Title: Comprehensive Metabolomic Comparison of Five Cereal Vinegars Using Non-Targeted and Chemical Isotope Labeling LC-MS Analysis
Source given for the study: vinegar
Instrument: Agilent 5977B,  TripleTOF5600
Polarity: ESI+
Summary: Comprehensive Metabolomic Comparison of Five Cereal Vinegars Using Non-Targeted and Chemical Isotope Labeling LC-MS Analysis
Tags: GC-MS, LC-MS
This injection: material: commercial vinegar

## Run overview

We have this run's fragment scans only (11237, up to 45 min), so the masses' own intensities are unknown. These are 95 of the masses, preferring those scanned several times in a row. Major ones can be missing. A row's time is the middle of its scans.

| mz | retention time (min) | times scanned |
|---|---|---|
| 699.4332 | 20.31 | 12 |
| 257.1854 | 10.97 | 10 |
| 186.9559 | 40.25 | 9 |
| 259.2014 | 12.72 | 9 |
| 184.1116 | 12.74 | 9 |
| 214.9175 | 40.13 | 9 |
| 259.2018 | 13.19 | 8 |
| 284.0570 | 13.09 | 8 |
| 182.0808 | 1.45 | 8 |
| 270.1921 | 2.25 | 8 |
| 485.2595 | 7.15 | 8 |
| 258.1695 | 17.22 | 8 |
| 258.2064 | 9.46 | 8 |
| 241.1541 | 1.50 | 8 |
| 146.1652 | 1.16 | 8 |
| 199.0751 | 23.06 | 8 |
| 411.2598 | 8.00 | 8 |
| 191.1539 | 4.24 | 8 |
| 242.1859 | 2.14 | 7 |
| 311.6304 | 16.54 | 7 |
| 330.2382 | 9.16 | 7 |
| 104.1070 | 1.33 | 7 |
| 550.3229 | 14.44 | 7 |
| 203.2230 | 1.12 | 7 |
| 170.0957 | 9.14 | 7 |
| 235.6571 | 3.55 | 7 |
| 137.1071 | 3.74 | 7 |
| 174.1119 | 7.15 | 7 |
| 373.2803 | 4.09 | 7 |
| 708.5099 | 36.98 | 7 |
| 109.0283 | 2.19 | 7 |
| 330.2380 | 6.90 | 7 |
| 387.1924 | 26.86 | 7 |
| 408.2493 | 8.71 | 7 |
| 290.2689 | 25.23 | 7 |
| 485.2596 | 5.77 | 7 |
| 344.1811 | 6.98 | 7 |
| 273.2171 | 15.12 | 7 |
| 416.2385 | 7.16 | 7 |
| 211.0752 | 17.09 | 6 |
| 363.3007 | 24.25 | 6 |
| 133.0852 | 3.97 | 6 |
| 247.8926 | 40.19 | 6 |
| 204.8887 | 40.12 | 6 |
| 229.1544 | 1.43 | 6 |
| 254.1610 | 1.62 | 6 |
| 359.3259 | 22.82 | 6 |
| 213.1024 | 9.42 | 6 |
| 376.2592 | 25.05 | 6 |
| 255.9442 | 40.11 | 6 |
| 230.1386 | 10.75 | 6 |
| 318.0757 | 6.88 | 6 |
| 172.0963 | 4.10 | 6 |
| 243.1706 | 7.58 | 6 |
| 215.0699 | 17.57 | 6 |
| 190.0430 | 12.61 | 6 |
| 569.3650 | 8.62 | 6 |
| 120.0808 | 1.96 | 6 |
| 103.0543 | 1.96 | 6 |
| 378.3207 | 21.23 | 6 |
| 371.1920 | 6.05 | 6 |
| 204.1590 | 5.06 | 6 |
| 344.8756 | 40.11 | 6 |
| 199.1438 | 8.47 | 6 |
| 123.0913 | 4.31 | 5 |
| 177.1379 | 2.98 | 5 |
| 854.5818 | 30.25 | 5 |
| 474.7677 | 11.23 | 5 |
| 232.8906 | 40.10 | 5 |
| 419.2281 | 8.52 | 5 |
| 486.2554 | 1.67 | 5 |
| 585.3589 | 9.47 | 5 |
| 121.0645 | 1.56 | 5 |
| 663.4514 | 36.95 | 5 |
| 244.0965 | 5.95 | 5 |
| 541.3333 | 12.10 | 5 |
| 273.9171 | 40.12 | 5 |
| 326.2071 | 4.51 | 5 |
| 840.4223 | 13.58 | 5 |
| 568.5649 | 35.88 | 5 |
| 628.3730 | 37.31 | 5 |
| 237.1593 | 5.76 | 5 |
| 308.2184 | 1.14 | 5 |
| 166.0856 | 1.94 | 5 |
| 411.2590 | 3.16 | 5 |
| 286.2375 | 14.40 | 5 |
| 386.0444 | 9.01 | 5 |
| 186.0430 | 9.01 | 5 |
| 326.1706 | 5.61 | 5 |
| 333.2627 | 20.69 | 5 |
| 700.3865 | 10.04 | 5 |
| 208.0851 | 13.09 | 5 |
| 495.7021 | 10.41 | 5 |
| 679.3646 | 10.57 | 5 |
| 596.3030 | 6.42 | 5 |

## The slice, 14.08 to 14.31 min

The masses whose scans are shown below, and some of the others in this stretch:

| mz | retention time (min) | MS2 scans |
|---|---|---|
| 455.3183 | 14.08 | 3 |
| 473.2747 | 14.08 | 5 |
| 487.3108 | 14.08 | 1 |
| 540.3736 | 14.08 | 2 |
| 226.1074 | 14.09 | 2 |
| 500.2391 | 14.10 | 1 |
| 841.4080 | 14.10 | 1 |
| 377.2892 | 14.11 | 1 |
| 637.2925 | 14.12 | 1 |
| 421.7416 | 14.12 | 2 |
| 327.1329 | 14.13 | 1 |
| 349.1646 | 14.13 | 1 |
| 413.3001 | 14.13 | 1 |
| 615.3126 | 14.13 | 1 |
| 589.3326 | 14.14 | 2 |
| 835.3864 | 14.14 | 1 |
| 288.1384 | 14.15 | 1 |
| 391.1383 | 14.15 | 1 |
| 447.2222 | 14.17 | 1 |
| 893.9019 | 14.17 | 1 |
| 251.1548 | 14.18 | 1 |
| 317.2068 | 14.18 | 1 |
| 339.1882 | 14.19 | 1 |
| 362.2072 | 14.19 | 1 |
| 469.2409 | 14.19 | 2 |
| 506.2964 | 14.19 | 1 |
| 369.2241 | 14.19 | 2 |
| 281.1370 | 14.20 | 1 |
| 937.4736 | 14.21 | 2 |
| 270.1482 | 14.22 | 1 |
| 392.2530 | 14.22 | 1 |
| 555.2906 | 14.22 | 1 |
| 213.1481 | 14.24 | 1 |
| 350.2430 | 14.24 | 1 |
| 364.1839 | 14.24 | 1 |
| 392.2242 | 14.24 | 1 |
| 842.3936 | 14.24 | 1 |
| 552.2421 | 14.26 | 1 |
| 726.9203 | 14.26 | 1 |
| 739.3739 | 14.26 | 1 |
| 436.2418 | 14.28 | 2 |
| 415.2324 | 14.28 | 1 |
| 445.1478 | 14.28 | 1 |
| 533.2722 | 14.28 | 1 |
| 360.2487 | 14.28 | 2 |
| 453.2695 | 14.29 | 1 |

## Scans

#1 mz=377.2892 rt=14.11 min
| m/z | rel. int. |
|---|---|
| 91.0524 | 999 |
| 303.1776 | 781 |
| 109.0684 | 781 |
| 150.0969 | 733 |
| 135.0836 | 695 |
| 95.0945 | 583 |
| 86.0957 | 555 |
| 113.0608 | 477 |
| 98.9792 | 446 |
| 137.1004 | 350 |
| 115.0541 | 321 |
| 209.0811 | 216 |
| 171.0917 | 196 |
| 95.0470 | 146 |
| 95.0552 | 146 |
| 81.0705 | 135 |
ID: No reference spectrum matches. No formula scored well. By mass alone: 171.0917 C11H11N2+, 115.0541 C9H7+, 113.0608 C6H9O2+, 86.0957 C5H12N+, 81.0705 C6H9+. Possible markers: 86.0957 (leucine or isoleucine immonium).

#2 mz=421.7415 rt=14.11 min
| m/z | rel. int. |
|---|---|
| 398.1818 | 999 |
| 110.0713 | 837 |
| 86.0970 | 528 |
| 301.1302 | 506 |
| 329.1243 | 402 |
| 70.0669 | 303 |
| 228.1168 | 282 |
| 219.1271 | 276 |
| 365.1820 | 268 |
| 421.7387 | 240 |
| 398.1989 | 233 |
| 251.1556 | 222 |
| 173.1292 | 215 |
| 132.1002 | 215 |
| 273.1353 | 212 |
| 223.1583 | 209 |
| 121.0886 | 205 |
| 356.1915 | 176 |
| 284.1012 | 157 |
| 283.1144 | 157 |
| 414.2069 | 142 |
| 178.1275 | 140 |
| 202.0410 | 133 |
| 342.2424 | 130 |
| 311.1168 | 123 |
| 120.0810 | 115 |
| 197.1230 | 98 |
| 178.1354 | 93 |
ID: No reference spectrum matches. No formula scored well. By mass alone: 120.0810 C8H10N+, 86.0970 C5H12N+. Possible markers: 86.0970 (leucine or isoleucine immonium).

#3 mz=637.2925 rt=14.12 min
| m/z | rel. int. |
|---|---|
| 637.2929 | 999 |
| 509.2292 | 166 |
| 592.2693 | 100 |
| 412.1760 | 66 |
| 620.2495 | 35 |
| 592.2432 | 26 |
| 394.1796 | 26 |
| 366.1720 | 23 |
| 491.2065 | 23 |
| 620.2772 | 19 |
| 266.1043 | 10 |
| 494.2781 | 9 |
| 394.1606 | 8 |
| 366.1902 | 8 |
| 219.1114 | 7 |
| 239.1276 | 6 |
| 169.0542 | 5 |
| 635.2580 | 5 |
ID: C30H42N6NaO8+; most likely C30H42N6O8 as [M+Na]+. No structure assigned. (p = 0.91). Likely class: Polypeptides. This ion alone may not settle the call.
Assigned peaks: m/z 219.1114 C10H16N2NaO2+; m/z 637.2929 C30H42N6NaO8+ (precursor)

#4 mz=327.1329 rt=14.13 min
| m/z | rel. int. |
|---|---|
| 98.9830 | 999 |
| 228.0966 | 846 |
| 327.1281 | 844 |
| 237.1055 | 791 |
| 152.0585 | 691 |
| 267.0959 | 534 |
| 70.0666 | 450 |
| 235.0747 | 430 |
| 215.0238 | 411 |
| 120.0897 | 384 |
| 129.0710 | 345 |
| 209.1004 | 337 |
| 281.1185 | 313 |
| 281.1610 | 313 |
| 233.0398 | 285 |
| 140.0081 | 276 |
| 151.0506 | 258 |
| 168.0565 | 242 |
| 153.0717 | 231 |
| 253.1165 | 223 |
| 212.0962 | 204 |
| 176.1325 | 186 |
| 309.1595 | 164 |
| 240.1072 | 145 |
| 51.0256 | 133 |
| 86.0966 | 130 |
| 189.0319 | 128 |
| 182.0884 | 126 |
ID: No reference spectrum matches. No formula scored well. By mass alone: 129.0710 C10H9+, 86.0966 C5H12N+.

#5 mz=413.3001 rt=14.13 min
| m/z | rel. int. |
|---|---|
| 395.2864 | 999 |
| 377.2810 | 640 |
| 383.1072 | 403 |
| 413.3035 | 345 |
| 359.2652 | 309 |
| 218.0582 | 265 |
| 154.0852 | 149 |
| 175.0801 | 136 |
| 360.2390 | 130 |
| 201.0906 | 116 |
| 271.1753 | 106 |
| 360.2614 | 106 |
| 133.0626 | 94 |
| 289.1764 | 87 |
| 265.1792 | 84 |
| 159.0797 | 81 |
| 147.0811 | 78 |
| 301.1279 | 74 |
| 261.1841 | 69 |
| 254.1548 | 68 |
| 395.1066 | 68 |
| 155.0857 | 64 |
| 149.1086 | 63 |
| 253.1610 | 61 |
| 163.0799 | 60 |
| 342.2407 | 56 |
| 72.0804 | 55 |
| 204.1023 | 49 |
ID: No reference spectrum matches. No formula scored well. Mass differences fit 2 H2O to 377.2810. By mass alone: 72.0804 C4H10N+.

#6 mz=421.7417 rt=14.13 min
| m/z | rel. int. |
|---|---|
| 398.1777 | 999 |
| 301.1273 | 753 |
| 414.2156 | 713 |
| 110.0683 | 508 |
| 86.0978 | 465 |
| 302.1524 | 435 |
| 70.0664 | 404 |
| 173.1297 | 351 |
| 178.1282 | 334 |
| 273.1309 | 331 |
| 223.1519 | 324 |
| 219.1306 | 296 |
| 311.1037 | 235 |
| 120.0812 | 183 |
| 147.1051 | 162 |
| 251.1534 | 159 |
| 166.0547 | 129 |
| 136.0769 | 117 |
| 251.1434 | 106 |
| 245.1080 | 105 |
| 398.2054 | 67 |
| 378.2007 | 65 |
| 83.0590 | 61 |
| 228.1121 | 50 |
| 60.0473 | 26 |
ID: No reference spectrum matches. No formula scored well. By mass alone: 136.0769 C8H10NO+, 120.0812 C8H10N+. Possible markers: 120.0812 (phenylalanine immonium).

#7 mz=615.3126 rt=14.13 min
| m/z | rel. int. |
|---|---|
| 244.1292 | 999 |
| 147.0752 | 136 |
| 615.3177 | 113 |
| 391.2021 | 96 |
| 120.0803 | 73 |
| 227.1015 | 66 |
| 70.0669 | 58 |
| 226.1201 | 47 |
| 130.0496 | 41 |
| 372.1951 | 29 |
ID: Elutes with scan 3, and the two masses fit one molecule, C30H42N6O8, as [M+Na]+ there and [M+H]+ here. That would make the ion C30H43N6O8+.
Assigned peaks: m/z 120.0803 C8H10N+; m/z 130.0496 C5H8NO3+; m/z 244.1292 C10H18N3O4+; m/z 391.2021 C24H27N2O3+; m/z 615.3177 C30H43N6O8+ (precursor)
Chance of each structure for C30H42N6O8 [M+H]+: CCC(C)C(NC(=O)C1CCC(=O)N1)C(=O)NC(Cc1ccccc1)C(=O)N1CCCC1C(=O)NC(CCC(N)=O)C(=O)O (in silico) (14%); other (86%)

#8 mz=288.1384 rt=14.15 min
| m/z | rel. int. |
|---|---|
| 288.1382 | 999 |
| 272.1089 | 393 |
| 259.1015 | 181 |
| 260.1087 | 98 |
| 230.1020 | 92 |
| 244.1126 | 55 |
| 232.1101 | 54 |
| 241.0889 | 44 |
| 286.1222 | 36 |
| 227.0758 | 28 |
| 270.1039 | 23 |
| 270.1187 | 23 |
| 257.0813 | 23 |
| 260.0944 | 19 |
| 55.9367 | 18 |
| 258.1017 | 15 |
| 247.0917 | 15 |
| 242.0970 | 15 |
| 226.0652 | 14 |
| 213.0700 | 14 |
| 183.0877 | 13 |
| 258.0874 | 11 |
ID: Best ion formula, uncertain: C20H18NO+. (p = 0.58).
Assigned peaks: m/z 241.0889 C18H11N+•; m/z 244.1126 C18H14N+; m/z 260.1087 C18H14NO+; m/z 272.1089 C19H14NO+; m/z 288.1382 C20H18NO+ (precursor)

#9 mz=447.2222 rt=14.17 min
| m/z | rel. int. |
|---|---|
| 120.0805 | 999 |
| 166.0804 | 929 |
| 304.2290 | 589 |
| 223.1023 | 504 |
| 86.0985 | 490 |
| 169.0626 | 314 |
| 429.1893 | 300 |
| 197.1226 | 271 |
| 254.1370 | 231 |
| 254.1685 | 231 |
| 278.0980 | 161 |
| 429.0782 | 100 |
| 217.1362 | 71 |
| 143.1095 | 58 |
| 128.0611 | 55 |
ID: C22H31N4O6+; most likely C22H32N4O7 as [M+H-H2O]+. No structure assigned. This scan alone may not settle the call. (p = 0.71).
Assigned peaks: m/z 120.0805 C8H10N+; m/z 169.0626 C10H7N3+•; m/z 254.1370 C11H18N4O3+•; m/z 254.1685 C18H22O+•; m/z 304.2290 C19H30NO2+; m/z 429.1893 C22H27N3O6+•

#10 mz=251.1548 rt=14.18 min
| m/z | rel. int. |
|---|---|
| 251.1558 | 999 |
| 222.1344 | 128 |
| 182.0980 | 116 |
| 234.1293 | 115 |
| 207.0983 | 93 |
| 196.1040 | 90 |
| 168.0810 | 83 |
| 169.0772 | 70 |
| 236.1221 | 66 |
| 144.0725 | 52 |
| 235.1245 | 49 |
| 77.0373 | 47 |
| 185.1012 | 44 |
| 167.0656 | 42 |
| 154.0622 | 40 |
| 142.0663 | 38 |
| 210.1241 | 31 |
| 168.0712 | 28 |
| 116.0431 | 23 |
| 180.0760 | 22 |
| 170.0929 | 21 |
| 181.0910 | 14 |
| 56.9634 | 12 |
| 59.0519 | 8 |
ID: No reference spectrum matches. No formula scored well. Mass differences fit NH3 to 234.1293. By mass alone: 142.0663 C10H8N+.

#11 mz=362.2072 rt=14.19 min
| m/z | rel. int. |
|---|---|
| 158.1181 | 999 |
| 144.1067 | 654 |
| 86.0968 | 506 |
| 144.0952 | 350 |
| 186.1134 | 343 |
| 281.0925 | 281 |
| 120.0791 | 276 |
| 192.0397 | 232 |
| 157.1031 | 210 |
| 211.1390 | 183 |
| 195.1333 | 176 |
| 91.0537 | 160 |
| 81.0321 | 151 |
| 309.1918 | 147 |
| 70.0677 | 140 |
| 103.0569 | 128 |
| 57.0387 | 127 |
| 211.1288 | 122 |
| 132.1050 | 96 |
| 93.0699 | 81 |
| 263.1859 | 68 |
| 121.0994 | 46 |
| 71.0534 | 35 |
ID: Best ion formula, uncertain: C19H28N3O4+. (p = 0.55).
Assigned peaks: m/z 81.0321 C3H3N3+•; m/z 86.0968 C5H12N+; m/z 91.0537 C7H7+; m/z 93.0699 C7H9+; m/z 158.1181 C8H16NO2+; m/z 186.1134 C9H16NO3+; m/z 192.0397 C8H6N3O3+; m/z 195.1333 C7H19N2O4+
Chance of each structure for C19H27N3O4 [M+H]+: COCC(=O)N(CC(=O)N1CC(=O)N(c2ccc(C)cc2)C1)CC(C)C (17%); other (83%)

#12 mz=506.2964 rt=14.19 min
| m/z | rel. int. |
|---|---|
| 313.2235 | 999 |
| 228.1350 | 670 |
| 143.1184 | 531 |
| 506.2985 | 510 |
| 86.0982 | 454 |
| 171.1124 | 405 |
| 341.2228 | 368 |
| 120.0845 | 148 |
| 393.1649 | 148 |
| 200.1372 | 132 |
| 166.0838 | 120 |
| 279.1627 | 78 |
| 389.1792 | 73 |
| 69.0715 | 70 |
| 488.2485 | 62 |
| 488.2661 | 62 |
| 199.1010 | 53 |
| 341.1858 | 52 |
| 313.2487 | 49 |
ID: C25H40N5O6+; most likely C25H39N5O6 as [M+H]+. No structure assigned. (p = 0.97). Likely class: Polypeptides.
Assigned peaks: m/z 143.1184 C7H15N2O+; m/z 171.1124 C8H15N2O2+; m/z 228.1350 C10H18N3O3+; m/z 313.2235 C15H29N4O3+; m/z 313.2487 C17H33N2O3+; m/z 341.1858 C20H25N2O3+; m/z 341.2228 C21H29N2O2+; m/z 393.1649 C17H23N5O6+•; m/z 506.2985 C25H40N5O6+ (precursor)

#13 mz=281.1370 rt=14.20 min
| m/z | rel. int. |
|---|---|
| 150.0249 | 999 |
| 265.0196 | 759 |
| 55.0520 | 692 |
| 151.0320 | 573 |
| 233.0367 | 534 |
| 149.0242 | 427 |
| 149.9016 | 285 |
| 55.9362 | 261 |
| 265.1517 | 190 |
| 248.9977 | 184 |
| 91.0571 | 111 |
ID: Best ion formula, uncertain: C15H21O5+. This spectrum alone may not be enough to confirm it.

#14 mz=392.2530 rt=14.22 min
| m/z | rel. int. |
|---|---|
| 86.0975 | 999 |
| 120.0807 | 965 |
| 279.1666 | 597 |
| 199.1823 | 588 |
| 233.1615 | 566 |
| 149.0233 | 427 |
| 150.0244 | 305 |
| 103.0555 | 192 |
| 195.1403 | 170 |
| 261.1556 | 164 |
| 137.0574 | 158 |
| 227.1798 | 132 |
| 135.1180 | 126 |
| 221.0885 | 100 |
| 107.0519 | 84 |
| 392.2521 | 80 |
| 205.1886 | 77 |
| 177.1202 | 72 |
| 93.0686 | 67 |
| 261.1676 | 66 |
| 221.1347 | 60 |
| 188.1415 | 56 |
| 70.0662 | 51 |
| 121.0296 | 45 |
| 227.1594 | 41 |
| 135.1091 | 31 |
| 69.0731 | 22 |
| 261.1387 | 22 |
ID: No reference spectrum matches. No formula scored well. By mass alone: 135.1180 C10H15+, 120.0807 C8H10N+, 103.0555 C8H7+, 86.0975 C5H12N+, 70.0662 C4H8N+. Possible markers: 120.0807 (phenylalanine immonium), 86.0975 (leucine or isoleucine immonium).

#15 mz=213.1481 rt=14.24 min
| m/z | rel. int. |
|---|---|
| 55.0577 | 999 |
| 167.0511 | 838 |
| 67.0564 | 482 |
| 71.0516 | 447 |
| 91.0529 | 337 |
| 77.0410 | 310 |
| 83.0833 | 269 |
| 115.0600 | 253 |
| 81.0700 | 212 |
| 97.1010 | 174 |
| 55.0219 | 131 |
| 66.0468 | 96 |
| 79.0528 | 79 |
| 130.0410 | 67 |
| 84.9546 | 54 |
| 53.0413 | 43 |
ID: Best ion formula, uncertain: C12H21O3+. Some main peaks are unassigned, so the spectrum may be mixed.

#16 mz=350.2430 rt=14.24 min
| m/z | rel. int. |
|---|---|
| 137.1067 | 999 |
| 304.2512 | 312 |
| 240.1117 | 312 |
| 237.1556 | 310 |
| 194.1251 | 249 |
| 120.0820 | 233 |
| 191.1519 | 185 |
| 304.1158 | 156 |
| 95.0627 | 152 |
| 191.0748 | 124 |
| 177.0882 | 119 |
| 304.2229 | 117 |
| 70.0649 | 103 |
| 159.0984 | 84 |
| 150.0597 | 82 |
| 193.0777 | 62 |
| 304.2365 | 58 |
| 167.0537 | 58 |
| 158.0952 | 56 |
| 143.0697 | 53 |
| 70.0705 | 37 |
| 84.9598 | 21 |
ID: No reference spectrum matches. No formula scored well. By mass alone: 120.0820 C8H10N+, 70.0649 C4H8N+. Possible markers: 120.0820 (phenylalanine immonium).

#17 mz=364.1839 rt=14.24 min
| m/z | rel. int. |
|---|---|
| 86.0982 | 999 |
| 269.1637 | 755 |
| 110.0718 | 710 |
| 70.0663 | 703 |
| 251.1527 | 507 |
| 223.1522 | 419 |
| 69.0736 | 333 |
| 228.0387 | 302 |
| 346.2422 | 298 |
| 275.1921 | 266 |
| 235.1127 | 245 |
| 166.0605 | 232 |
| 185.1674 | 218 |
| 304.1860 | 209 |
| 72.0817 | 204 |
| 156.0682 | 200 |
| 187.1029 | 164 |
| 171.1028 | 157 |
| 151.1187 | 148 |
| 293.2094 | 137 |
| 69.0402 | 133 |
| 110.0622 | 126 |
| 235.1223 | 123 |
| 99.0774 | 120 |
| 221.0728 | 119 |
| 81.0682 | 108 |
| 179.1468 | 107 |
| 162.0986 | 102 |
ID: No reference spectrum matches. No formula scored well. By mass alone: 72.0817 C4H10N+, 70.0663 C4H8N+. Possible markers: 70.0663 (proline immonium).

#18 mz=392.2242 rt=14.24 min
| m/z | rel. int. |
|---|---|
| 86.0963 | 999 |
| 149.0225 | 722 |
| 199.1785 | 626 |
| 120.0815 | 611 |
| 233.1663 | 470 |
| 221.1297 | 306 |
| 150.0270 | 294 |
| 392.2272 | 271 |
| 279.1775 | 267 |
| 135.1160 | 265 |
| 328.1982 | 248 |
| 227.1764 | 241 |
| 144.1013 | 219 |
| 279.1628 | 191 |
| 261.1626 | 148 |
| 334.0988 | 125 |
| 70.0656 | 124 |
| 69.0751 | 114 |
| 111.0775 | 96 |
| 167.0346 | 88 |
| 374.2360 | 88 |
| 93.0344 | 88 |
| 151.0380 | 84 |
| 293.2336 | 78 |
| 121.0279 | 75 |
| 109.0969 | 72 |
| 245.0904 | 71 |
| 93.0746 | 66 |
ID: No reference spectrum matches. No formula scored well. By mass alone: 120.0815 C8H10N+, 93.0344 C6H5O+, 86.0963 C5H12N+, 70.0656 C4H8N+. Possible markers: 120.0815 (phenylalanine immonium), 86.0963 (leucine or isoleucine immonium).

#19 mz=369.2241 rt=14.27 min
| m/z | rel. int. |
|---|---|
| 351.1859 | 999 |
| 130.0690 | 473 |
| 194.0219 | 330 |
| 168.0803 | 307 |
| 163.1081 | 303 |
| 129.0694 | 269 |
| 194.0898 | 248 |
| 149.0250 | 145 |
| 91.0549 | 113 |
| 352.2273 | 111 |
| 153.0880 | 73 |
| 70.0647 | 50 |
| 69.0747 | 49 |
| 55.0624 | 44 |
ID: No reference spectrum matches. No formula scored well. By mass alone: 129.0694 C10H9+, 91.0549 C7H7+.

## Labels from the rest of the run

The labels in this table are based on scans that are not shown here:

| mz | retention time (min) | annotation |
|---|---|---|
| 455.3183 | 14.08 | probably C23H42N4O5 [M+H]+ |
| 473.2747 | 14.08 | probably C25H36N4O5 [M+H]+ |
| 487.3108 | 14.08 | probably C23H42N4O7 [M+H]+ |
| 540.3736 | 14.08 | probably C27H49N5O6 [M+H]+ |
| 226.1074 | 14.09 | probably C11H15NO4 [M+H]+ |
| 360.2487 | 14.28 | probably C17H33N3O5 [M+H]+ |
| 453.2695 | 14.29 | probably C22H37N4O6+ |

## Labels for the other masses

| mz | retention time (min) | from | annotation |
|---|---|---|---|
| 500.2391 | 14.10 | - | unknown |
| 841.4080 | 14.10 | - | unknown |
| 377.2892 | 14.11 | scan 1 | unknown |
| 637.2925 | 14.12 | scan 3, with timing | probably [M+Na]+ of the molecule that gives 615.3126 (C30H42N6O8) |
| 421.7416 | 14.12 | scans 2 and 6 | unknown |
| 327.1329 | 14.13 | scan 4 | unknown |
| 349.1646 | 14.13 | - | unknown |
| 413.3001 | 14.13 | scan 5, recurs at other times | unknown (perhaps background, or a peak's tail) |
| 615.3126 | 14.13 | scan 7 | probably C30H42N6O8 [M+H]+ |
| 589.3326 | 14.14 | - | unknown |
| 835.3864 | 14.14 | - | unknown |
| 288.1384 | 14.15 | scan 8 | tentatively C20H18NO+ |
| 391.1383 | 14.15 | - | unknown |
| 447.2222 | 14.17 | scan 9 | probably C22H32N4O7 [M+H-H2O]+ |
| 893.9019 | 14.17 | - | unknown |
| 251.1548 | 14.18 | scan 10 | unknown |
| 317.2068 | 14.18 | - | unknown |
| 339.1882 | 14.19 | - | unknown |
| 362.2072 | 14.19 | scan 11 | tentatively C19H28N3O4+ |
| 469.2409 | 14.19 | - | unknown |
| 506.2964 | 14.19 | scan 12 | probably C25H39N5O6 [M+H]+ |
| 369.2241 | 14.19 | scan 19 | unknown |
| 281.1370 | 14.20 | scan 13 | tentatively C15H21O5+ |
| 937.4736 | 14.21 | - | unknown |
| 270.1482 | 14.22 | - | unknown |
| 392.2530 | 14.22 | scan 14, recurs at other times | unknown (perhaps background, or a peak's tail) |
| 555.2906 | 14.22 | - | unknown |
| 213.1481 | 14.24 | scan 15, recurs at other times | tentatively C12H21O3+ (the spectrum may be mixed) (perhaps background, or a peak's tail) |
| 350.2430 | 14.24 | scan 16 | unknown |
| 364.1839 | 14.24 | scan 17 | unknown |
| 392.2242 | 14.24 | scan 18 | unknown |
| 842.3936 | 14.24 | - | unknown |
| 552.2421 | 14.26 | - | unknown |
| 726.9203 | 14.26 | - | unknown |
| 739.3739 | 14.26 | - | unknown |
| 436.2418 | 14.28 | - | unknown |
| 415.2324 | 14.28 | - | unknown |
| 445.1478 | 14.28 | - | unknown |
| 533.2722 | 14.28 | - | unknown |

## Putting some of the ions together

- At 14.13 min, 2 masses probably come from one molecule, C30H42N6O8: 615.3126 [M+H]+ and 637.2925 [M+Na]+.